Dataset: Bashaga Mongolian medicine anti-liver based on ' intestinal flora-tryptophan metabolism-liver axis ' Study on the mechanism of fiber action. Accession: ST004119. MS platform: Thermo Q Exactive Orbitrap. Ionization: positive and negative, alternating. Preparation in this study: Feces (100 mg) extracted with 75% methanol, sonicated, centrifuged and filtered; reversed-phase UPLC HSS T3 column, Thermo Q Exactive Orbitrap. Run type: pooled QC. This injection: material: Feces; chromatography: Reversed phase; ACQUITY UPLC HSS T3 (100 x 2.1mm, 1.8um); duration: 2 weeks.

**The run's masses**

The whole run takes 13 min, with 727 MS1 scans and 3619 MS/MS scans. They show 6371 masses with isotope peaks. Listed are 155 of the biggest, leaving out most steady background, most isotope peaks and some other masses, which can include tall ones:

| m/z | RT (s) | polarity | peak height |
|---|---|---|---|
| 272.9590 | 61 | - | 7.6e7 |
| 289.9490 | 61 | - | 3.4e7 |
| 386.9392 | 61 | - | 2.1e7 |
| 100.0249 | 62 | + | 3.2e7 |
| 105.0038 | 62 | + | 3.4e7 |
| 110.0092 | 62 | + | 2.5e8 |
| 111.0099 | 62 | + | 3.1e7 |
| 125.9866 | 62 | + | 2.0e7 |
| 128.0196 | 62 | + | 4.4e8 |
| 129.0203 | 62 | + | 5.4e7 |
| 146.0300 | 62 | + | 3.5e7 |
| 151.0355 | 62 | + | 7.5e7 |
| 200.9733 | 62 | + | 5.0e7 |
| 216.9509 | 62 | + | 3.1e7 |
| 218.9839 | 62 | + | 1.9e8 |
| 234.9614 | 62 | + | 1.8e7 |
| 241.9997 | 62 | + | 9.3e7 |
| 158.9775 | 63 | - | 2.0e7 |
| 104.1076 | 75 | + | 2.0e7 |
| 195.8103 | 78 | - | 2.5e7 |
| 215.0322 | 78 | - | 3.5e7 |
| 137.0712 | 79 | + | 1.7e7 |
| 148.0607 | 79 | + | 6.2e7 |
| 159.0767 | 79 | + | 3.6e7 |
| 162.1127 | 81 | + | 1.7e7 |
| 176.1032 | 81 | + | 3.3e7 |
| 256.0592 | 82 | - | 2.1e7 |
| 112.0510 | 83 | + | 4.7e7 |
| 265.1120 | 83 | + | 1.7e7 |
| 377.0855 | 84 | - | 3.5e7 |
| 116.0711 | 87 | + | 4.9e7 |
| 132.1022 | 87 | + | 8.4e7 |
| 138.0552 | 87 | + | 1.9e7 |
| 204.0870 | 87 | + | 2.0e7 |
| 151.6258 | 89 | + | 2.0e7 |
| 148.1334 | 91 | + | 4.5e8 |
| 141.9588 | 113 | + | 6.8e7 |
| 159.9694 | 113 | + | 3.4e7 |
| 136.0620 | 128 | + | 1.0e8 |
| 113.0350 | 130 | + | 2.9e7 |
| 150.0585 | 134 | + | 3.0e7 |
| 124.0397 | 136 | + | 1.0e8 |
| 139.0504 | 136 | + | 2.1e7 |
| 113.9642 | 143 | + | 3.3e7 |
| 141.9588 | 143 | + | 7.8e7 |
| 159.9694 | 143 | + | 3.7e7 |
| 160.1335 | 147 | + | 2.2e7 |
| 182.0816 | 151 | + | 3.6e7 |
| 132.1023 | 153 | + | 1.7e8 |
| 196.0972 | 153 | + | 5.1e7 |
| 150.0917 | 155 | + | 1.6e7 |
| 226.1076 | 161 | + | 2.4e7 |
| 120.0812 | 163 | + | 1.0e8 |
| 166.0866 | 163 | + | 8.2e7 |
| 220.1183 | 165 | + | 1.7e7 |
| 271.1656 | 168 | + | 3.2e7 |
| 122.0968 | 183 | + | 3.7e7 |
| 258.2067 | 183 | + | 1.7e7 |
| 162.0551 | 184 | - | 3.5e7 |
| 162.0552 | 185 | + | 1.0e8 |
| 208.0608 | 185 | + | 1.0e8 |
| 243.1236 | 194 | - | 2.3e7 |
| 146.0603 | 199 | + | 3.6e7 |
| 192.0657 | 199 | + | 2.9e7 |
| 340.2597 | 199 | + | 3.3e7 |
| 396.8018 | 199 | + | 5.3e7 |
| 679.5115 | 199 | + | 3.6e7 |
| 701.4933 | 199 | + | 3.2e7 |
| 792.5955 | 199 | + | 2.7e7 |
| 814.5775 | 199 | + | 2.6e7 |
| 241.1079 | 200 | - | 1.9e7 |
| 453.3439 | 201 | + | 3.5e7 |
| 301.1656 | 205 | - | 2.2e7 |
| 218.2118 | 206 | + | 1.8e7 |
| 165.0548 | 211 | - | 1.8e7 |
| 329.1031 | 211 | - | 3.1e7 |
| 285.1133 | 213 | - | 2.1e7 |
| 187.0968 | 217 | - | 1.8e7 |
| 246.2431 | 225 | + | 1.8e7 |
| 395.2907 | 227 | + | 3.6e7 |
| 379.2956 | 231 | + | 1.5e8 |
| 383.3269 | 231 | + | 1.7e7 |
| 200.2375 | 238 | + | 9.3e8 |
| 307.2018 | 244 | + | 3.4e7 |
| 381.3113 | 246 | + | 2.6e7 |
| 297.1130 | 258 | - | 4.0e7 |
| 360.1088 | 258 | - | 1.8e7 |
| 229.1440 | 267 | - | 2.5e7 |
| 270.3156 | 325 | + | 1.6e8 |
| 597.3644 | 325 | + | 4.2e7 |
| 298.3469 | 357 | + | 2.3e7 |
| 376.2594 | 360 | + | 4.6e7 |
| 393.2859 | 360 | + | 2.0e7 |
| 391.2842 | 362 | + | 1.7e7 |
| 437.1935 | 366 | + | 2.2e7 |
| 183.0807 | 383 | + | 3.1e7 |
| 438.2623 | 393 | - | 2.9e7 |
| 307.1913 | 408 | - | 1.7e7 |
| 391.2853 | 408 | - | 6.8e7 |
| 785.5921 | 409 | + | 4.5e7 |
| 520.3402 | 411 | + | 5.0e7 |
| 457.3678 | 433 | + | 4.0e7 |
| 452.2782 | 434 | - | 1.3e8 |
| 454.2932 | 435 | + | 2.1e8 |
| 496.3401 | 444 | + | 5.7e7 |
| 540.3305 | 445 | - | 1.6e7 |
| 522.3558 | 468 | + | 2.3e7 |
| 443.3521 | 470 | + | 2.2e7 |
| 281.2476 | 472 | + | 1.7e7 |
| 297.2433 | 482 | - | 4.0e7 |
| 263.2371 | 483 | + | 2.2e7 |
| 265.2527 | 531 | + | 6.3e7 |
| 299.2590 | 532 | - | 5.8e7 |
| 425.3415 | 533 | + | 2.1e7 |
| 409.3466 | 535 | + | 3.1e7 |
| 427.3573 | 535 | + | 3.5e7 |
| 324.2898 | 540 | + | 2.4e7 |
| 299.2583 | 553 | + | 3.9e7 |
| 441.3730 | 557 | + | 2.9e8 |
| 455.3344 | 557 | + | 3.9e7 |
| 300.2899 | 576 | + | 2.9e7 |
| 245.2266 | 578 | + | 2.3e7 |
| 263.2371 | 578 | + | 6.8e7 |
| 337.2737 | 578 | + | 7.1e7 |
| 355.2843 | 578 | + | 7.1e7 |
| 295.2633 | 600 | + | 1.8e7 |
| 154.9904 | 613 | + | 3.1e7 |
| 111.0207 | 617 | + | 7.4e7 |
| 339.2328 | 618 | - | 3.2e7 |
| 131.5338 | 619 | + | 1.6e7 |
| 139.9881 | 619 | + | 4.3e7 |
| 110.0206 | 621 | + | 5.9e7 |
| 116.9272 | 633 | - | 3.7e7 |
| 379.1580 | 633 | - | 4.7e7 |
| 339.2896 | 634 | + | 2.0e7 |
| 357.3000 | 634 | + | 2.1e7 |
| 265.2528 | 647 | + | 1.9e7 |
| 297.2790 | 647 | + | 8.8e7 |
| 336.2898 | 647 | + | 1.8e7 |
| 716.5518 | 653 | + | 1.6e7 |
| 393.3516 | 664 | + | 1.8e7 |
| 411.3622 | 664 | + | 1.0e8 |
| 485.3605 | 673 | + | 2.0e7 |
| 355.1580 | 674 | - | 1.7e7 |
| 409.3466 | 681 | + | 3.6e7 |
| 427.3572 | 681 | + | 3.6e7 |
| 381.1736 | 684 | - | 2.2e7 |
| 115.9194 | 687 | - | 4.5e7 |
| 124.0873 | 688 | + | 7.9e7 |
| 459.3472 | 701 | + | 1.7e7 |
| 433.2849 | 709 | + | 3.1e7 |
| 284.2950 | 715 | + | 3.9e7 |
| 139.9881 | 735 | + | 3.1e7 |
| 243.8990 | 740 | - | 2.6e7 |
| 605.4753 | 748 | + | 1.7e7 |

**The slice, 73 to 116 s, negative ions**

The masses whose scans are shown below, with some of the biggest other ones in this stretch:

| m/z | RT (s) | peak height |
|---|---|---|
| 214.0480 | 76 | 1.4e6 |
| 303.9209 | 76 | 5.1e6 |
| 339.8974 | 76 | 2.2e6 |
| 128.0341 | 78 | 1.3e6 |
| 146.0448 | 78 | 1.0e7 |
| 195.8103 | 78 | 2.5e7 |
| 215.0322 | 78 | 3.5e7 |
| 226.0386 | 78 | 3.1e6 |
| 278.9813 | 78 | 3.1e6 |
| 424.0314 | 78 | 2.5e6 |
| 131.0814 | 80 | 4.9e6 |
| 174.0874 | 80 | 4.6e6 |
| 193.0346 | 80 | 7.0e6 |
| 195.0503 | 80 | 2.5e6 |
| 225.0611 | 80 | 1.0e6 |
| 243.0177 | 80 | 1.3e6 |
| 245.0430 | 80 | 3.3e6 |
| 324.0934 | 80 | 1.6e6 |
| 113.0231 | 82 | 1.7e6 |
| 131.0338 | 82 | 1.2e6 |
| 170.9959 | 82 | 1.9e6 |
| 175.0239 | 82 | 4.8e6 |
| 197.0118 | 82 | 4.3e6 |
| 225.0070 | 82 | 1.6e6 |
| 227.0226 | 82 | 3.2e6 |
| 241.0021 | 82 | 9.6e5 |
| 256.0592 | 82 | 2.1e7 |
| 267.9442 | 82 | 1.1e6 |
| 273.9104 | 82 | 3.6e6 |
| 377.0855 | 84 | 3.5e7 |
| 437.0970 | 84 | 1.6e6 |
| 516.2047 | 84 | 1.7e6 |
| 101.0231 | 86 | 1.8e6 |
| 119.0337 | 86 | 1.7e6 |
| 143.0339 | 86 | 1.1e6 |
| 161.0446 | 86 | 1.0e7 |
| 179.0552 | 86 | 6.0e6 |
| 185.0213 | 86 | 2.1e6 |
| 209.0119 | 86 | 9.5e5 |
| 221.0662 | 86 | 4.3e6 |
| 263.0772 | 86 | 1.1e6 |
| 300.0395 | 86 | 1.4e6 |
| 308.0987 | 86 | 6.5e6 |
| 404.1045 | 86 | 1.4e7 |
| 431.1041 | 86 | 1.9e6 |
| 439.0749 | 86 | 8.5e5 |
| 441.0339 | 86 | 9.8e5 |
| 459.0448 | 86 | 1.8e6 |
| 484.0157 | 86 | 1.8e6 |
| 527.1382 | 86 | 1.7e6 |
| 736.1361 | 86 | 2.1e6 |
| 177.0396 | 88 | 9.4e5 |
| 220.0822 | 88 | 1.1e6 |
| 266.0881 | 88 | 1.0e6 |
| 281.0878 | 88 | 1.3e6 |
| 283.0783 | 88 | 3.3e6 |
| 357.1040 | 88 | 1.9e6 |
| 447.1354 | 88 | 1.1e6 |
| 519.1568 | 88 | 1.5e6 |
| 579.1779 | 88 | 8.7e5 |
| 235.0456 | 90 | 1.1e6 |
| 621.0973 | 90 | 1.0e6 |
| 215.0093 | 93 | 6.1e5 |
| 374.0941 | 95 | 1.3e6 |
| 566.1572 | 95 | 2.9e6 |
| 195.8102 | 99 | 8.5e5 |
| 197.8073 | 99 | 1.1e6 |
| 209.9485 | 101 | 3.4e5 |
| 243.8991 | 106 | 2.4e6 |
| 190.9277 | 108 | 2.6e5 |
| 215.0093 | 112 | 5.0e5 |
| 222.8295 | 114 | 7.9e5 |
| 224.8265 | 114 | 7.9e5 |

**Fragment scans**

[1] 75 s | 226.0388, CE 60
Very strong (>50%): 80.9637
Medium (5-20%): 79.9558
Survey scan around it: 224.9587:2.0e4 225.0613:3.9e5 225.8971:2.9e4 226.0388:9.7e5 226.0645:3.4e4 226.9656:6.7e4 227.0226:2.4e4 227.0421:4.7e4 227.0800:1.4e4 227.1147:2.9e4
Likely inorganic or metal-containing ion.

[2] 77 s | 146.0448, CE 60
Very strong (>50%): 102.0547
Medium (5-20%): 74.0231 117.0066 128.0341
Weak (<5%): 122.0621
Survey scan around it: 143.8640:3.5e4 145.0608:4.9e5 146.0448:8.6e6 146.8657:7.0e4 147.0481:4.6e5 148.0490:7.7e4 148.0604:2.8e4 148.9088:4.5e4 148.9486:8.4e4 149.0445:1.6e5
Likely inorganic or metal-containing ion. This scan alone may not settle the call.

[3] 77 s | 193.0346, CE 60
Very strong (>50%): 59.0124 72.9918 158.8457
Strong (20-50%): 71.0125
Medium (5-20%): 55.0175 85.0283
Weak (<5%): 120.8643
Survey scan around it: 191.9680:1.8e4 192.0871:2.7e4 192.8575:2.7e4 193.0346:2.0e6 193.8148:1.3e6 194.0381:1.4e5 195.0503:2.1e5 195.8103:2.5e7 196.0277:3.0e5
Ion C6H9O7-, likely [M-H]- of C6H10O7; structure open.

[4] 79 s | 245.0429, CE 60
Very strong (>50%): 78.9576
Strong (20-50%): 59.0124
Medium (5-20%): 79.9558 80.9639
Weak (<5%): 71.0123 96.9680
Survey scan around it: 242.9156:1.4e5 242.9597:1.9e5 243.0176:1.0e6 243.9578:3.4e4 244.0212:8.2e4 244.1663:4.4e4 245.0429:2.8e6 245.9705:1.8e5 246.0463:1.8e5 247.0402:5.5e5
Likely inorganic or metal-containing ion.

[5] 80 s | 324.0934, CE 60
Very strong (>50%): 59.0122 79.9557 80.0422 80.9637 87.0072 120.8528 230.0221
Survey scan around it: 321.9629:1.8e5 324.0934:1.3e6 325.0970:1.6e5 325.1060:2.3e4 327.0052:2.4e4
Tentative composition C11H18NO10-. Some main peaks are unassigned, so the spectrum may be mixed.

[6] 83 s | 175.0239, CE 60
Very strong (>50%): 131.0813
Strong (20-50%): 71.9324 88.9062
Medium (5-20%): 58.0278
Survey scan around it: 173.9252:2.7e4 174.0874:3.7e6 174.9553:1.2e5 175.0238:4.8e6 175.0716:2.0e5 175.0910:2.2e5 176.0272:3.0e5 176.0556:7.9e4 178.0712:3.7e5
Likely inorganic or metal-containing ion. This scan alone may not settle the call.

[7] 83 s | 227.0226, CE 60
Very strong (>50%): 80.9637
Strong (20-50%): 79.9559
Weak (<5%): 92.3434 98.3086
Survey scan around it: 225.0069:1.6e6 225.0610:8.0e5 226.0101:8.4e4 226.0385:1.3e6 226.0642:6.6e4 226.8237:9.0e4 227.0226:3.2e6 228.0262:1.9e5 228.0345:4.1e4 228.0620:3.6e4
Ion formula C6H11O7S-; adduct and structure open. This scan alone may not settle the call.

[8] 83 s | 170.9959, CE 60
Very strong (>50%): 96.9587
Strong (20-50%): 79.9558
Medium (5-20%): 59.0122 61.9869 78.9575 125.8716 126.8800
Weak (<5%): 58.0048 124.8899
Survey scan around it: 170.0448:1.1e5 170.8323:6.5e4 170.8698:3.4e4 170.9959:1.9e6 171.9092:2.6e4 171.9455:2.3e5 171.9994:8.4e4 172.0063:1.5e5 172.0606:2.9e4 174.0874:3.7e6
Likely inorganic or metal-containing ion.

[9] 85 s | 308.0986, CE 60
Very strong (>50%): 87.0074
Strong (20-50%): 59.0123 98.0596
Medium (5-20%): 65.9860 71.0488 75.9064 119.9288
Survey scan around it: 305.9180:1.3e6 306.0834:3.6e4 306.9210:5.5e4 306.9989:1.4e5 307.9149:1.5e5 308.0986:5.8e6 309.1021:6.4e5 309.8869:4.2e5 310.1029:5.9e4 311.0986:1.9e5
Ion formula C11H18NO9-; adduct and structure open.

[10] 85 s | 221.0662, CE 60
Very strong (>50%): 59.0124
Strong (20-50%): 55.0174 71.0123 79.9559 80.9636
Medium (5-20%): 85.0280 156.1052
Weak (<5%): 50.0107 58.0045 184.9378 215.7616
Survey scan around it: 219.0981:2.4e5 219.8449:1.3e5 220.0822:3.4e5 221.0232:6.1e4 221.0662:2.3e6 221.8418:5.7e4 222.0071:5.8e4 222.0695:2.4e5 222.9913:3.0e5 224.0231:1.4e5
Ion C8H13O7-, likely [M-H]- of C8H14O7; structure open.

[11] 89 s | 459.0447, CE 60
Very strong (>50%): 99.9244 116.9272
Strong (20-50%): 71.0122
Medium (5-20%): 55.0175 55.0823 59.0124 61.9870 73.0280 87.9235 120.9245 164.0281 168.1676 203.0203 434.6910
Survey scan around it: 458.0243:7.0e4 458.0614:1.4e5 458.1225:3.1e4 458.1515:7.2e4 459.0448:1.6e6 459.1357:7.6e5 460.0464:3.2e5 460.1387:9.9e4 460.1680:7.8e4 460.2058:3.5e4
Likely inorganic or metal-containing ion.

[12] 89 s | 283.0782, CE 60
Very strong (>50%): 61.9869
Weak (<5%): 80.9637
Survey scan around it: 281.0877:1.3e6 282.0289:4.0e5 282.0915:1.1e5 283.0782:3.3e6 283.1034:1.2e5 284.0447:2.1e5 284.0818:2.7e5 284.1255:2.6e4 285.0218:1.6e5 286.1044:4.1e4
Likely inorganic or metal-containing ion.

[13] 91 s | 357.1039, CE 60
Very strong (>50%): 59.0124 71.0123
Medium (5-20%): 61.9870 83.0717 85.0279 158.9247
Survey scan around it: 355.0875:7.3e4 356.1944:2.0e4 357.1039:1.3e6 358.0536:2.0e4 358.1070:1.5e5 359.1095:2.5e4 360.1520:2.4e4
Ion formula C12H21O12-; adduct and structure open.

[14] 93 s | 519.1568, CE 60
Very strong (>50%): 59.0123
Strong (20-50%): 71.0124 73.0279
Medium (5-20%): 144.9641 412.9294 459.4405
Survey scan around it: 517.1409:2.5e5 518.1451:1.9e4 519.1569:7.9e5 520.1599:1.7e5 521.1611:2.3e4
Tentative composition C18H31O17-. This scan alone may not settle the call. Some main peaks are unassigned, so the spectrum may be mixed.

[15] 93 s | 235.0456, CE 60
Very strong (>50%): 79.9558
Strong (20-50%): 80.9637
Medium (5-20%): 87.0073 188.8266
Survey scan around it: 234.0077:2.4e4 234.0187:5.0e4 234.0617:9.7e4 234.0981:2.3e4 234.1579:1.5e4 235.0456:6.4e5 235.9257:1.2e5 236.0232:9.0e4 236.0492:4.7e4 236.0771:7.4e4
Likely inorganic or metal-containing ion.

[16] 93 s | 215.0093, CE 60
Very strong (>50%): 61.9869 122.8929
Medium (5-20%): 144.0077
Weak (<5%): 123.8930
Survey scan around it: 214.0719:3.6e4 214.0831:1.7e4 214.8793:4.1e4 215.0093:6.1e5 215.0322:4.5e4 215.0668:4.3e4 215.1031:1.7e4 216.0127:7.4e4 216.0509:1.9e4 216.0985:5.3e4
Likely inorganic or metal-containing ion.

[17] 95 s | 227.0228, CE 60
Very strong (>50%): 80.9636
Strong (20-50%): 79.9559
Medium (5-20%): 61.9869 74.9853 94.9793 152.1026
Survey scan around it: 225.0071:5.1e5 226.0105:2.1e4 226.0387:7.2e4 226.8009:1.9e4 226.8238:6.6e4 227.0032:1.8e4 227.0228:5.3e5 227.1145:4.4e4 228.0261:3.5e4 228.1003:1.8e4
Likely inorganic or metal-containing ion.

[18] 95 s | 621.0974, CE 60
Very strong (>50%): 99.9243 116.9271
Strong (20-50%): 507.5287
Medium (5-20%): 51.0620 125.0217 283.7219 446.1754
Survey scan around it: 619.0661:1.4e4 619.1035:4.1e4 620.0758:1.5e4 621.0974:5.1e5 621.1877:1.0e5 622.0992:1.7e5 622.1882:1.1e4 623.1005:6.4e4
Likely inorganic or metal-containing ion.

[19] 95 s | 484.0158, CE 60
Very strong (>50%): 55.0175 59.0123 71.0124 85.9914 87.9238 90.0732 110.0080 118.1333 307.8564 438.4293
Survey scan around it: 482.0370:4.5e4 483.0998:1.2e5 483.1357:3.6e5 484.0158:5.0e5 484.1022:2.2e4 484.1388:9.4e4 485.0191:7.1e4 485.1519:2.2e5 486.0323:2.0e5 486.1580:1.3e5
Likely inorganic or metal-containing ion. This scan alone may not settle the call.

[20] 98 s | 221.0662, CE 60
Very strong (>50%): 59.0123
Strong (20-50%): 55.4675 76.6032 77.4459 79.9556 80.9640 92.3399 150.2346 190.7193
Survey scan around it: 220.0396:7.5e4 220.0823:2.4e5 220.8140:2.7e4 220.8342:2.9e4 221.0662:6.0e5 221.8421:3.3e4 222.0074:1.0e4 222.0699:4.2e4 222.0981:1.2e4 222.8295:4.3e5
Tentative composition C8H13O7-. This scan alone may not settle the call. Some main peaks are unassigned, so the spectrum may be mixed.

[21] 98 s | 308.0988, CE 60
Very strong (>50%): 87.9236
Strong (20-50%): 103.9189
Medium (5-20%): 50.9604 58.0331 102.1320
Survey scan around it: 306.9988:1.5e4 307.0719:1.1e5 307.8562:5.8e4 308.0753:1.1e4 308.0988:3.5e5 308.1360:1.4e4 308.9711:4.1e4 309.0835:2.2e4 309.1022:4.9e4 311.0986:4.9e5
Ion formula C11H18NO9-; adduct and structure open. This scan alone may not settle the call. Some main peaks are unassigned, so the spectrum may be mixed.

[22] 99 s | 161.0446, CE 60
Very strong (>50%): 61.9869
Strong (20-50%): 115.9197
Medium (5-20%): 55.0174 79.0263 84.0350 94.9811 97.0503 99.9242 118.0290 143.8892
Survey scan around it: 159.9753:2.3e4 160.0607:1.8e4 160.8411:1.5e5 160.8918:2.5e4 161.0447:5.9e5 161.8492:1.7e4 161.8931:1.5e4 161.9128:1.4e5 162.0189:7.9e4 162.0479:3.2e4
Likely inorganic or metal-containing ion.

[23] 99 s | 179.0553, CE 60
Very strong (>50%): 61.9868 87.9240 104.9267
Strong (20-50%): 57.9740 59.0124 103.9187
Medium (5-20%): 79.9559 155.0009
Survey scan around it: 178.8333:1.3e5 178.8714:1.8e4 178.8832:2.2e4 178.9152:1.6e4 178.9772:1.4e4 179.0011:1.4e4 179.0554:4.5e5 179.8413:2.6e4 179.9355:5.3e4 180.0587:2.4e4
Likely inorganic or metal-containing ion.

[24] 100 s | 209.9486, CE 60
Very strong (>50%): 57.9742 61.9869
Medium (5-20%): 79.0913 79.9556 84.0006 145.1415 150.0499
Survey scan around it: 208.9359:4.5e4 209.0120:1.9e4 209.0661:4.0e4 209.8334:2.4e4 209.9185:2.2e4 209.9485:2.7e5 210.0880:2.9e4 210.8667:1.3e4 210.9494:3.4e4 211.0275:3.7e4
Likely inorganic or metal-containing ion. This scan alone may not settle the call.

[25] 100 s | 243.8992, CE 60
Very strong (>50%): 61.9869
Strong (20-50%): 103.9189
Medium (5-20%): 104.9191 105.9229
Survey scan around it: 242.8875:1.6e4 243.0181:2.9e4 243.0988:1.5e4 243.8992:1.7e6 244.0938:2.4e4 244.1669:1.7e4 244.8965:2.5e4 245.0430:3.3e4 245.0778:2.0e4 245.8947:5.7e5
Likely inorganic or metal-containing ion. This scan alone may not settle the call.

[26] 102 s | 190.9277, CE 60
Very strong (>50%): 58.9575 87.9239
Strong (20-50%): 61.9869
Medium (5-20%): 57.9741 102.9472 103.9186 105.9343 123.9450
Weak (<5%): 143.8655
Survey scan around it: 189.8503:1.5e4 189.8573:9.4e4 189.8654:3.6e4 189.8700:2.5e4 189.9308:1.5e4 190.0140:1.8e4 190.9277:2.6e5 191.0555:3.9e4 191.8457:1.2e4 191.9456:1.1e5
Likely inorganic or metal-containing ion.

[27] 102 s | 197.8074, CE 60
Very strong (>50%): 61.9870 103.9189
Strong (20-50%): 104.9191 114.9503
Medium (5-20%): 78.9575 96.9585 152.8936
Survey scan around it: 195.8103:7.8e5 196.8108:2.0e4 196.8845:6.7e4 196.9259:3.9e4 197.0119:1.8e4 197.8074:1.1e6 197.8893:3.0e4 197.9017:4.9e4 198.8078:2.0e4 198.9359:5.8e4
Likely inorganic or metal-containing ion.

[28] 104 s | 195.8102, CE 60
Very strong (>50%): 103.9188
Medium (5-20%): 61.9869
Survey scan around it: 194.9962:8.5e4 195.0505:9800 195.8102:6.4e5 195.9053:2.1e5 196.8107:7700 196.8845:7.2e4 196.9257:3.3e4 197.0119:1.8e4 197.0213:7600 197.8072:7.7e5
Likely inorganic or metal-containing ion. This scan alone may not settle the call.

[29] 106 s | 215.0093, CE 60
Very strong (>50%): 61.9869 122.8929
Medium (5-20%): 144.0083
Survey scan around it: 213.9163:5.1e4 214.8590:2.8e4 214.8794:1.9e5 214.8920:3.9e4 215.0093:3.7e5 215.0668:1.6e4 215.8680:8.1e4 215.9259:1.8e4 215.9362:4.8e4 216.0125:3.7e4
Likely inorganic or metal-containing ion.

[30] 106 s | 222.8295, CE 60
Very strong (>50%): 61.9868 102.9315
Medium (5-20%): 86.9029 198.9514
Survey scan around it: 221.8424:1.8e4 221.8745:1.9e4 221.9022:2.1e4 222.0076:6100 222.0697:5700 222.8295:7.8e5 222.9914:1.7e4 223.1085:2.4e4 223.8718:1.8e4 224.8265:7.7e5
Likely inorganic or metal-containing ion.

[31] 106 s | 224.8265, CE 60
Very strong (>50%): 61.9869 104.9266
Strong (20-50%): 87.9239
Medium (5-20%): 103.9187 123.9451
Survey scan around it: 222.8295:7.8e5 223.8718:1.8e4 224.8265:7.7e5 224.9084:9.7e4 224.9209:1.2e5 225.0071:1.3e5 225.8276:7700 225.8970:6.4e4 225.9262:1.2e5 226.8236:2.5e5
Likely inorganic or metal-containing ion.

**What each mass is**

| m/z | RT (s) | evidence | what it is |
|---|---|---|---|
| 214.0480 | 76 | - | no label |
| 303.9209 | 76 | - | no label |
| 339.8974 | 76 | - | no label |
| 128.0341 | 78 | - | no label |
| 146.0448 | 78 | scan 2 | probably an inorganic or metal-containing ion |
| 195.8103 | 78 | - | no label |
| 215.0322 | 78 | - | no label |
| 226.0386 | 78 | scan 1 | probably an inorganic or metal-containing ion |
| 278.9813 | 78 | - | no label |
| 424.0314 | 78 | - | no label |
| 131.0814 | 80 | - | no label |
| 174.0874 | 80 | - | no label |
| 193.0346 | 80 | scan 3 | probably C6H10O7 [M-H]- |
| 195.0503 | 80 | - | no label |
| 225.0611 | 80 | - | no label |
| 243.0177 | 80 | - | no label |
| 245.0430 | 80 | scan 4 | probably an inorganic or metal-containing ion |
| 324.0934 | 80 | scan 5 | tentatively C11H18NO10- (the spectrum may be mixed) |
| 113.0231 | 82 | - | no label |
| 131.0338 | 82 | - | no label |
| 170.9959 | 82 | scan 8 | probably an inorganic or metal-containing ion |
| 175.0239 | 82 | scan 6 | probably an inorganic or metal-containing ion |
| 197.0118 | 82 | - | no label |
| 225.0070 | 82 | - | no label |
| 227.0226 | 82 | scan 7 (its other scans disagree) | probably C6H11O7S- |
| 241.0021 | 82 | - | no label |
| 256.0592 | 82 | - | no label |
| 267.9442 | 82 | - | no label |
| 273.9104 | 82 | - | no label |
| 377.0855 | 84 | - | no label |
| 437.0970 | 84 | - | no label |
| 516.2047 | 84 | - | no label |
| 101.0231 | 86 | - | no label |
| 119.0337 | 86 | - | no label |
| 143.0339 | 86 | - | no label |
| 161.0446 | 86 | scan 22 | probably an inorganic or metal-containing ion |
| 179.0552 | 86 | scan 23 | probably an inorganic or metal-containing ion |
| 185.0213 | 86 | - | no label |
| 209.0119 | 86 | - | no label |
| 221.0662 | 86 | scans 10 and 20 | probably C8H14O7 [M-H]- |
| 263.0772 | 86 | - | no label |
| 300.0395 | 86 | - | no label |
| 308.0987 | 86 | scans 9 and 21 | probably C11H18NO9- |
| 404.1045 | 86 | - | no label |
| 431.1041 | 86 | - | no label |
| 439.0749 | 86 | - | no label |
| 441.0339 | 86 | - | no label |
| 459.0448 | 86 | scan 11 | probably an inorganic or metal-containing ion |
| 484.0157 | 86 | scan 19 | probably an inorganic or metal-containing ion |
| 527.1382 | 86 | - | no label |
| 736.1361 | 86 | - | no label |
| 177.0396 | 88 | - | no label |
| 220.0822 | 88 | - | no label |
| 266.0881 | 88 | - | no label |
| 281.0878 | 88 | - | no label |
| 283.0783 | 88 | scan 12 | probably an inorganic or metal-containing ion |
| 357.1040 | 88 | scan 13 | probably C12H21O12- |
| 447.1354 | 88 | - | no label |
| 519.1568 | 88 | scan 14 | tentatively C18H31O17- (the spectrum may be mixed) |
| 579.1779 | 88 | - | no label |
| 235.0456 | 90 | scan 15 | probably an inorganic or metal-containing ion |
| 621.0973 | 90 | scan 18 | probably an inorganic or metal-containing ion |
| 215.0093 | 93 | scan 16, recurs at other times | probably an inorganic or metal-containing ion (perhaps background, or a peak's tail) |
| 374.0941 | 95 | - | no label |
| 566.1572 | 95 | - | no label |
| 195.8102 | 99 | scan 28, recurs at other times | probably an inorganic or metal-containing ion (perhaps background, or a peak's tail) |
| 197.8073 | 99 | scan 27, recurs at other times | probably an inorganic or metal-containing ion (perhaps background, or a peak's tail) |
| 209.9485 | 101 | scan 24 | probably an inorganic or metal-containing ion |
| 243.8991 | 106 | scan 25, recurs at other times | probably an inorganic or metal-containing ion (perhaps background, or a peak's tail) |
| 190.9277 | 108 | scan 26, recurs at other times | probably an inorganic or metal-containing ion (perhaps background, or a peak's tail) |
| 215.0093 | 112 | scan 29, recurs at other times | probably an inorganic or metal-containing ion (perhaps background, or a peak's tail) |
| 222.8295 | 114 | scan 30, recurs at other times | probably an inorganic or metal-containing ion (perhaps background, or a peak's tail) |
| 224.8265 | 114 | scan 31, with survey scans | probably an isotope peak of 222.8295 |